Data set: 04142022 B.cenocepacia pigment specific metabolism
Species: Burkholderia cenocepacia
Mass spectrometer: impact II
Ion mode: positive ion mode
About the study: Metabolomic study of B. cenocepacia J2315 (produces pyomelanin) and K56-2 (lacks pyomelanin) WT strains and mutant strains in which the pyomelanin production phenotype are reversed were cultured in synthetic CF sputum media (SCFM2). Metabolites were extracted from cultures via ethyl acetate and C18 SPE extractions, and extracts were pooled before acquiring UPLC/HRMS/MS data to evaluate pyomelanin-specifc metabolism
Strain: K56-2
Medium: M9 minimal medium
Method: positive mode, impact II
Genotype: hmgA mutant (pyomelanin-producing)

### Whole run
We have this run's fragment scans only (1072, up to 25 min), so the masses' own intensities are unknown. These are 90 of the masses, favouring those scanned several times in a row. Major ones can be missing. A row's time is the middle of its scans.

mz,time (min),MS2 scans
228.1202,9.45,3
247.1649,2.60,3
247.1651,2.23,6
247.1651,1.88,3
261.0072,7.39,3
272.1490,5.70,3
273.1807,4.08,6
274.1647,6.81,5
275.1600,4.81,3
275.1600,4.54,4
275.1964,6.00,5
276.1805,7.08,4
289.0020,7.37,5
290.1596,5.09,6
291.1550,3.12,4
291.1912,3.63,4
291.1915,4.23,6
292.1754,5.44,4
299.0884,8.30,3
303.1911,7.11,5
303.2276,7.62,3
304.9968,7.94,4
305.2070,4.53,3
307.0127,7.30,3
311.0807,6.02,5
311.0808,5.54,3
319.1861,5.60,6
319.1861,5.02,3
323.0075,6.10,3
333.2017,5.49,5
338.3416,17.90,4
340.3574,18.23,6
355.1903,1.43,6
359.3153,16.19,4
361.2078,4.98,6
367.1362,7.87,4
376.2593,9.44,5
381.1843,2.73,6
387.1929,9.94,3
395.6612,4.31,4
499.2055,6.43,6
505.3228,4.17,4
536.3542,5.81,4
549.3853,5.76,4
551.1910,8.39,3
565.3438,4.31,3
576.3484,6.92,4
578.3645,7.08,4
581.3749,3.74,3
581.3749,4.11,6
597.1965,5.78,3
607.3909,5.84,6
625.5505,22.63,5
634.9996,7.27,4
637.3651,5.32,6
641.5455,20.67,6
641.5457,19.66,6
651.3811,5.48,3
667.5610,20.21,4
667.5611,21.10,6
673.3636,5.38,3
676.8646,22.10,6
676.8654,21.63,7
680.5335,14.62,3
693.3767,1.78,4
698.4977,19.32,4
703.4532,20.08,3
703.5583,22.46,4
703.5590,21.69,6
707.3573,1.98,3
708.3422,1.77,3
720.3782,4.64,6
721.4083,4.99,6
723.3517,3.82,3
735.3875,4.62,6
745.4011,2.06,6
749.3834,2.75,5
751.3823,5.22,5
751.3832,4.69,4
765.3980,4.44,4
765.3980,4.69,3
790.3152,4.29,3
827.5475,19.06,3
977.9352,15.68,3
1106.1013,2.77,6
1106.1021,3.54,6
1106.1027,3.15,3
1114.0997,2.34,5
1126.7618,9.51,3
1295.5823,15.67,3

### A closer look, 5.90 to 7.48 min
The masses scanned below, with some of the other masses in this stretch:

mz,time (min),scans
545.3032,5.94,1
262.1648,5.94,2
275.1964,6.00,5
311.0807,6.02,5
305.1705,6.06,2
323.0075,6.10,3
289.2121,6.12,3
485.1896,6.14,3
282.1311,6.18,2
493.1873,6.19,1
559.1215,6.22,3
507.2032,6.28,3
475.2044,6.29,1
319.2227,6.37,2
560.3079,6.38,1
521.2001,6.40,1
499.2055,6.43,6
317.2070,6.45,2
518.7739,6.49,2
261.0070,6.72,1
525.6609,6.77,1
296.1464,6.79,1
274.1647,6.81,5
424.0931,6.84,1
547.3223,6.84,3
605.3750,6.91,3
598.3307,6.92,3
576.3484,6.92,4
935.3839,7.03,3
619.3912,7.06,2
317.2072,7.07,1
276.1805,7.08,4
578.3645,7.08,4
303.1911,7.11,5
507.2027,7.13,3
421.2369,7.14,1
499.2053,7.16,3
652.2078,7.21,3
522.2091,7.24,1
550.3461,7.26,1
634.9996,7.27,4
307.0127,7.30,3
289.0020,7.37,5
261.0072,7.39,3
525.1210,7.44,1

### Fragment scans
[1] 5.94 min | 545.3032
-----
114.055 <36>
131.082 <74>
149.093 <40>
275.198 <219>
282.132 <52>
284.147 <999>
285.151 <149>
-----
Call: Likely formula C12H23NO5 ([2M+Na]+, ion C24H46N2NaO10+). This ion alone may not settle the call.
Peak assignments: 284.147 = C12H23NNaO5+ | 275.198 = C16H28NaO2+

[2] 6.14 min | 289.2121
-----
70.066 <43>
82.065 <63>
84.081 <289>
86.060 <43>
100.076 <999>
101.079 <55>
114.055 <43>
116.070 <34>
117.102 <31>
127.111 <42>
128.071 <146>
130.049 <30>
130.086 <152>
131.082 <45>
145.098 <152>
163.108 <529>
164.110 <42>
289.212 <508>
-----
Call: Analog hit: Lys-C8:0 | CCCCCCCC(=O)NC(CCCCN)C(=O)O | [M+H]+ | delta +15.9949 | +O. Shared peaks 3, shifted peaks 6. Likely C14H28N2O4, observed as [M+H]+. The link is tentative.
Peak assignments: 289.212 = C14H29N2O4+ precursor | 163.108 = C6H15N2O3+ | 145.098 = C6H13N2O2+ | 130.086 = C6H12NO2+ | 128.071 = C6H10NO2+ | 127.111 = C8H15O+ | 100.076 = C5H10NO+ | 84.081 = C5H10N+

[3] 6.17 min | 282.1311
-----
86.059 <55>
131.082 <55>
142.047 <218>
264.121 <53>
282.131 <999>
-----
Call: Likely formula C12H21NO5 ([M+Na]+, ion C12H21NNaO5+). Likely class: Carboxylic acids and derivatives.
Peak assignments: 282.131 = C12H21NNaO5+ precursor | 264.121 = C12H19NNaO4+ (H2O lost) | 142.047 = C4H9NNaO3+ | 86.059 = C4H8NO+

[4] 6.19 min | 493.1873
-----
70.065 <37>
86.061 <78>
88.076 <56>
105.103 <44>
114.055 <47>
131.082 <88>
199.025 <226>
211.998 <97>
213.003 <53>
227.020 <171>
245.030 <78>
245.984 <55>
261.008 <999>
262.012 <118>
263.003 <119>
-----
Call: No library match. Formula: undetermined. Fragments with one fitting formula: 88.076 C4H10NO+, 86.061 C4H8NO+.

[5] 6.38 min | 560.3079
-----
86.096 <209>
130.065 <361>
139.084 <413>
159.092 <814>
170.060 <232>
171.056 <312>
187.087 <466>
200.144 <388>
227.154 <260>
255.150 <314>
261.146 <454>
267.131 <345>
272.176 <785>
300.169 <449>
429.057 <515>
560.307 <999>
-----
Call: Ion formula probably C28H42N5O7+.
Peak assignments: 560.307 = C28H42N5O7+ precursor | 300.169 = C14H24N2O5+• | 272.176 = C16H22N3O+ | 267.131 = C8H19N4O6+ | 261.146 = C14H19N3O2+• | 227.154 = C15H19N2+ | 200.144 = C14H18N+ | 187.087 = C11H11N2O+ | 170.060 = C11H8NO+ | 159.092 = C10H11N2+ | 130.065 = C9H8N+ | 86.096 = C5H12N+

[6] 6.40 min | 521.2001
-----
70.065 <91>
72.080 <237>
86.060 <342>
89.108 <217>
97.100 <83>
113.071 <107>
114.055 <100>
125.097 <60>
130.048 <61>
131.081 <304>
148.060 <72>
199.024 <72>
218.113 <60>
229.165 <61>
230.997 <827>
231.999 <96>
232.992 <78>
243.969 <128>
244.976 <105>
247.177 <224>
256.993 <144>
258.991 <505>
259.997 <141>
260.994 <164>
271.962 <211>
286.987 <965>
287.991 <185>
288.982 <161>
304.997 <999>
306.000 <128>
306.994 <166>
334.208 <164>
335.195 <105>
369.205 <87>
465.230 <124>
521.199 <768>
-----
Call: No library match. Formula: undetermined. Fragments with one fitting formula: 148.060 C5H10NO4+, 125.097 C8H13O+, 114.055 C5H8NO2+, 113.071 C5H9N2O+, 89.108 C4H13N2+, 86.060 C4H8NO+, 70.065 C4H8N+.

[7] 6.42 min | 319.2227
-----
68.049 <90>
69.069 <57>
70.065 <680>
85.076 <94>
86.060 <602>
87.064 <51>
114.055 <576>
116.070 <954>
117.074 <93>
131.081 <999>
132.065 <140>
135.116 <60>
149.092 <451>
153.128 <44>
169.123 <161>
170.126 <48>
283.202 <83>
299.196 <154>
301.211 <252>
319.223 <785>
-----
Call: Likely formula C15H30N2O5 ([M+H]+, ion C15H31N2O5+).
Peak assignments: 319.223 = C15H31N2O5+ precursor | 301.211 = C15H29N2O4+ (H2O lost) | 283.202 = C15H27N2O3+ (2 H2O lost) | 169.123 = C10H17O2+ | 153.128 = C10H17O+ | 149.092 = C5H13N2O3+ | 135.116 = C10H15+ | 132.065 = C5H10NO3+ | 116.070 = C5H10NO2+ | 114.055 = C5H8NO2+ | 86.060 = C4H8NO+ | 85.076 = C4H9N2+ | 70.065 = C4H8N+ | 69.069 = C5H9+ | 68.049 = C4H6N+

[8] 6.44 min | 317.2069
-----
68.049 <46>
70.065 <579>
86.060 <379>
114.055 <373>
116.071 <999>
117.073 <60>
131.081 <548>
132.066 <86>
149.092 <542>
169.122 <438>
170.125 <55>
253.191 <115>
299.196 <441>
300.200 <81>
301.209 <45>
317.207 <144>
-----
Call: Likely formula C15H28N2O5 ([M+H]+, ion C15H29N2O5+). Likely class: Carboxylic acids and derivatives.
Peak assignments: 317.207 = C15H29N2O5+ precursor | 299.196 = C15H27N2O4+ (H2O lost) | 253.191 = C14H25N2O2+ (CH2O2 + H2O lost) | 169.122 = C10H17O2+ | 149.092 = C5H13N2O3+ | 132.066 = C5H10NO3+ | 116.071 = C5H10NO2+ | 114.055 = C5H8NO2+ | 86.060 = C4H8NO+ | 70.065 = C4H8N+ | 68.049 = C4H6N+

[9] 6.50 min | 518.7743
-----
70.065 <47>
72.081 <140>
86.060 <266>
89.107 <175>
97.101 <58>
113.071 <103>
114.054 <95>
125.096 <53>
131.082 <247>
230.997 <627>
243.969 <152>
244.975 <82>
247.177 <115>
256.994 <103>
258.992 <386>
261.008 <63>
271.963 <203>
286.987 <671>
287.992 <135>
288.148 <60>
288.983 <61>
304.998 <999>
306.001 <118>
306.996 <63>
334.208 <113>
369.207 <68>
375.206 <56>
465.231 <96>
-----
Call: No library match. Formula: undetermined. Fragments with one fitting formula: 125.096 C8H13O+, 113.071 C5H9N2O+, 97.101 C7H13+, 89.107 C4H13N2+, 86.060 C4H8NO+, 72.081 C4H10N+.

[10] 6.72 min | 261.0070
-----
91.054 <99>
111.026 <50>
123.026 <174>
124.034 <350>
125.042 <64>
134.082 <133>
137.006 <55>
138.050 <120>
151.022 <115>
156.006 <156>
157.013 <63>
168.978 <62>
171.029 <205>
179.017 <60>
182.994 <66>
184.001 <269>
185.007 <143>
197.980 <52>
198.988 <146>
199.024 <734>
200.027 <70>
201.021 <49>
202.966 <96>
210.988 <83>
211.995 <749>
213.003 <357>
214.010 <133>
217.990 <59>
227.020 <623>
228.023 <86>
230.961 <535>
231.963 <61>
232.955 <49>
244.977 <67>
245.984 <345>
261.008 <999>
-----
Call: Likely formula C10H12O2S3 ([M+H]+, ion C10H13O2S3+).
Peak assignments: 261.008 = C10H13O2S3+ precursor | 245.984 = C9H10O2S3+• | 244.977 = C9H9O2S3+ (CH4 lost) | 230.961 = C8H7O2S3+ (C2H6 lost) | 227.020 = C10H11O2S2+ (H2S lost) | 213.003 = C9H9O2S2+ (CH4S lost) | 211.995 = C9H8O2S2+• | 210.988 = C9H7O2S2+ | 202.966 = C7H7OS3+ (C3H6O lost) | 199.024 = C9H11OS2+ (CH2OS lost) | 198.988 = C8H7O2S2+ (C2H6S lost) | 184.001 = C8H8OS2+• | 182.994 = C8H7OS2+ (C2H6OS lost) | 179.017 = C9H7O2S+ | 171.029 = C8H11S2+ (C2H2O2S lost) | 168.978 = C7H5OS2+ (C3H8OS lost) | 156.006 = C7H8S2+• | 151.022 = C8H7OS+ | 138.050 = C8H10S+• | 137.006 = C7H5OS+ | 125.042 = C7H9S+ | 124.034 = C7H8S+• | 123.026 = C7H7S+ | 111.026 = C6H7S+ | 91.054 = C7H7+

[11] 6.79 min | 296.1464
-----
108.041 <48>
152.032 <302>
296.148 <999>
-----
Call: Composition C13H23NNaO5+; not identified further.
Peak assignments: 296.148 = C13H23NNaO5+ precursor | 152.032 = C5H7NNaO3+ | 108.041 = C4H7NNaO+

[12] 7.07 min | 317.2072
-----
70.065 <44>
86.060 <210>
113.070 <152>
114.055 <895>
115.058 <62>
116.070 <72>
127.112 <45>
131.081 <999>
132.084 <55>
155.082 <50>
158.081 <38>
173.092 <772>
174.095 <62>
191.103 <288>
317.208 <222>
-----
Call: Ion formula probably C15H29N2O5+.
Peak assignments: 317.208 = C15H29N2O5+ precursor | 191.103 = C7H15N2O4+ | 173.092 = C7H13N2O3+ | 155.082 = C7H11N2O2+ | 127.112 = C8H15O+ | 116.070 = C5H10NO2+ | 114.055 = C5H8NO2+ | 113.070 = C5H9N2O+ | 86.060 = C4H8NO+ | 70.065 = C4H8N+

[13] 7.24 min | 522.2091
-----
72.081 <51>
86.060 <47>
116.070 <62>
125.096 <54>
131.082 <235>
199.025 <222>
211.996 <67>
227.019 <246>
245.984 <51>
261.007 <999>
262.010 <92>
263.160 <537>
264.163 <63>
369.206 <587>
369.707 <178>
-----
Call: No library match. Formula: undetermined. Fragments with one fitting formula: 116.070 C5H10NO2+.

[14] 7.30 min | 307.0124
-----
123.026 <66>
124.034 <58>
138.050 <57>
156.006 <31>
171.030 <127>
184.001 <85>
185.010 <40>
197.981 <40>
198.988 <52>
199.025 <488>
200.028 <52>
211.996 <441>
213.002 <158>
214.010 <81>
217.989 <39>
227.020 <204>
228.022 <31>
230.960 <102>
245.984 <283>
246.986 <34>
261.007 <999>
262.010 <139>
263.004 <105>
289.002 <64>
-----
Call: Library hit: CSc1c(O)c(SC)c(SC)c(O)c1CC(=O)O; C11H14O4S3; [M+H]+.
Peak assignments: 289.002 = C11H13O3S3+ (H2O lost) | 261.007 = C10H13O2S3+ (CH2O2 lost) | 245.984 = C9H10O2S3+• | 230.960 = C8H7O2S3+ (C3H8O2 lost) | 227.020 = C10H11O2S2+ (CH4O2S lost) | 211.996 = C9H8O2S2+• | 199.025 = C9H11OS2+ | 171.030 = C8H11S2+

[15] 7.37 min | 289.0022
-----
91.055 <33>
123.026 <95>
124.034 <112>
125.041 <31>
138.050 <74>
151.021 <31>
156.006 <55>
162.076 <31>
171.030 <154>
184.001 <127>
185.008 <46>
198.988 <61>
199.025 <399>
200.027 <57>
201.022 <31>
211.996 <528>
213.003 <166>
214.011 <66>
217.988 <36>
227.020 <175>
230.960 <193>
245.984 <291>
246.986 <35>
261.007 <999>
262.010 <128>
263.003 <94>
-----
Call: Elutes with scan 14, and together they fit one molecule, C11H14O4S3, as [M+H]+ there and [M+H-H2O]+ here. So this ion is probably C11H13O3S3+.
Chance of each structure for C11H14O4S3 [M+H-H2O]+: CSc1c(O)c(SC)c(SC)c(O)c1CC(=O)O: 0.11 | none of these: 0.89
Peak assignments: 261.007 = C10H13O2S3+ (CO lost) | 245.984 = C9H10O2S3+• | 230.960 = C8H7O2S3+ (C3H6O lost) | 227.020 = C10H11O2S2+ (CH2OS lost) | 211.996 = C9H8O2S2+• | 199.025 = C9H11OS2+ (C2H2O2S lost) | 198.988 = C8H7O2S2+ (C3H6OS lost) | 185.008 = C8H9OS2+ | 184.001 = C8H8OS2+• | 171.030 = C8H11S2+ | 124.034 = C7H8S+• | 123.026 = C7H7S+

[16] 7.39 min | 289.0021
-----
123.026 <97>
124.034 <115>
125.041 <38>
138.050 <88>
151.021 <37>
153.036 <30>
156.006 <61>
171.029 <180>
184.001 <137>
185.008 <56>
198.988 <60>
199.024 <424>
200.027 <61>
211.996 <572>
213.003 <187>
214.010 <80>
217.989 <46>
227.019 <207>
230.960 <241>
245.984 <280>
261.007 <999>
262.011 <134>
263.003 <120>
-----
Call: Elutes with scan 14, and the two masses fit one molecule, C11H14O4S3, as [M+H]+ there and [M+H-H2O]+ here. That would make the ion C11H13O3S3+.
Chance of each structure for C11H14O4S3 [M+H-H2O]+: CSc1c(O)c(SC)c(SC)c(O)c1CC(=O)O: 0.11 | none of these: 0.89
Peak assignments: 261.007 = C10H13O2S3+ (CO lost) | 245.984 = C9H10O2S3+• | 230.960 = C8H7O2S3+ (C3H6O lost) | 227.019 = C10H11O2S2+ (CH2OS lost) | 211.996 = C9H8O2S2+• | 199.024 = C9H11OS2+ (C2H2O2S lost) | 198.988 = C8H7O2S2+ (C3H6OS lost) | 185.008 = C8H9OS2+ | 184.001 = C8H8OS2+• | 171.029 = C8H11S2+ | 124.034 = C7H8S+• | 123.026 = C7H7S+

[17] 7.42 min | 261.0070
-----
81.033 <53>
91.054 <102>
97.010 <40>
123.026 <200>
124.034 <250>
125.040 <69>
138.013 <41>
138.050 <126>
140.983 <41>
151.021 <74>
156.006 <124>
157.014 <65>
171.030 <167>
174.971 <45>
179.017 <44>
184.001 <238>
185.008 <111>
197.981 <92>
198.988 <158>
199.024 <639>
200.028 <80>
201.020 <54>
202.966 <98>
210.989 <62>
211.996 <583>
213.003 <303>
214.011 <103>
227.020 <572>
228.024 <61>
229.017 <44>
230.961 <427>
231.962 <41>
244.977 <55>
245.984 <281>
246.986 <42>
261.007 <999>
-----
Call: Composition C10H13O2S3+; not identified further.
Peak assignments: 261.007 = C10H13O2S3+ precursor | 245.984 = C9H10O2S3+• | 230.961 = C8H7O2S3+ (C2H6 lost) | 227.020 = C10H11O2S2+ (H2S lost) | 214.011 = C9H10O2S2+• | 213.003 = C9H9O2S2+ (CH4S lost) | 211.996 = C9H8O2S2+• | 210.989 = C9H7O2S2+ | 202.966 = C7H7OS3+ (C3H6O lost) | 199.024 = C9H11OS2+ (CH2OS lost) | 198.988 = C8H7O2S2+ (C2H6S lost) | 197.981 = C8H6O2S2+• | 185.008 = C8H9OS2+ (C2H4OS lost) | 184.001 = C8H8OS2+• | 179.017 = C9H7O2S+ | 174.971 = C6H7S3+ (C4H6O2 lost) | 171.030 = C8H11S2+ (C2H2O2S lost) | 157.014 = C7H9S2+ | 156.006 = C7H8S2+• | 151.021 = C8H7OS+ | 140.983 = C6H5S2+ | 138.050 = C8H10S+• | 124.034 = C7H8S+• | 123.026 = C7H7S+ | 97.010 = C5H5S+ | 91.054 = C7H7+ | 81.033 = C5H5O+

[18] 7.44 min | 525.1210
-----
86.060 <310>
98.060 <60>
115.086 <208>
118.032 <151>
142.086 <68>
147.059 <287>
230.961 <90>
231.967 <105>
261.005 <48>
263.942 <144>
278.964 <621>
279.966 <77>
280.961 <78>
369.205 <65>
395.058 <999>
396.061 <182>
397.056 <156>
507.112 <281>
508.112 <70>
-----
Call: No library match. Formula: undetermined. Neutral losses: H2O to 507.112. Fragments with one fitting formula: 142.086 C7H12NO2+, 115.086 C5H11N2O+, 98.060 C5H8NO+, 86.060 C4H8NO+.

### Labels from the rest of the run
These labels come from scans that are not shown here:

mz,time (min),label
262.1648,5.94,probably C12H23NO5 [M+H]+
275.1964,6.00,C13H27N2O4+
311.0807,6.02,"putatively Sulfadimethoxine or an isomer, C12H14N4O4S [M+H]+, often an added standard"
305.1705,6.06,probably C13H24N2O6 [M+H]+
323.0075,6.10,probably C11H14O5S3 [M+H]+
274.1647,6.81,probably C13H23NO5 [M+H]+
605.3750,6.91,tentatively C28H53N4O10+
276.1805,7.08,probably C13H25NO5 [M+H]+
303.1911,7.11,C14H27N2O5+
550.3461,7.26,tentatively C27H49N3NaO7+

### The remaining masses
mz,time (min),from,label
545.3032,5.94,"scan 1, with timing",probably [2M+Na]+ of the molecule that gives 262.1648 (C12H23NO5)
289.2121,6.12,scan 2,probably C14H28N2O4 [M+H]+
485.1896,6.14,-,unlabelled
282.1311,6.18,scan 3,probably C12H21NO5 [M+Na]+
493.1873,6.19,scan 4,unlabelled
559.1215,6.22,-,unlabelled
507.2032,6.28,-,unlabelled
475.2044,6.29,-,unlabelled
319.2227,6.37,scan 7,probably C15H30N2O5 [M+H]+
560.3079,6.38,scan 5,tentatively C28H42N5O7+
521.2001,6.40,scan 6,unlabelled
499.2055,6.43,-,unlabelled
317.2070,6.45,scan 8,probably C15H28N2O5 [M+H]+
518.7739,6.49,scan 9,unlabelled
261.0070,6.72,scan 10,probably C10H12O2S3 [M+H]+
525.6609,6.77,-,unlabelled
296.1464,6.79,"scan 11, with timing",probably [M+Na]+ of the molecule that gives 274.1647 (C13H23NO5)
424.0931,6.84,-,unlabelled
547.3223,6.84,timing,probably [2M+H]+ of the molecule that gives 274.1647 (C13H23NO5)
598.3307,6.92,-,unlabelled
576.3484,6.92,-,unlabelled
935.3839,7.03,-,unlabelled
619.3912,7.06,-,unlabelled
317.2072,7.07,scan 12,tentatively C15H29N2O5+
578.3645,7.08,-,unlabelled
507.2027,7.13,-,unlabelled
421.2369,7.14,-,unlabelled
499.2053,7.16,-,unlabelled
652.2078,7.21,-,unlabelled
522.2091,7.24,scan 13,unlabelled
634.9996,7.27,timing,probably [2M+Na]+ of the molecule that gives 307.0127 (putatively CSc1c(O)c(SC)c(SC)c(O)c1CC(=O)O)
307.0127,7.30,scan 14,"putatively CSc1c(O)c(SC)c(SC)c(O)c1CC(=O)O, C11H14O4S3 [M+H]+"
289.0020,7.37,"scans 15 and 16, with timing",probably [M+H-H2O]+ of the molecule that gives 307.0127 (putatively CSc1c(O)c(SC)c(SC)c(O)c1CC(=O)O)
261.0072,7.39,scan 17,C10H13O2S3+
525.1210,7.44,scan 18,unlabelled

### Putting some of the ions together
- At 5.94 min, 2 masses probably come from one molecule, C12H23NO5: 262.1648 [M+H]+ and 545.3032 [2M+Na]+.
- At 6.81 min, 3 masses probably come from one molecule, C13H23NO5: 274.1647 [M+H]+, 296.1464 [M+Na]+ and 547.3223 [2M+H]+.
- At 7.30 min, 3 masses probably come from one molecule, putatively CSc1c(O)c(SC)c(SC)c(O)c1CC(=O)O (C11H14O4S3): 307.0127 [M+H]+, 289.0020 [M+H-H2O]+ and 634.9996 [2M+Na]+.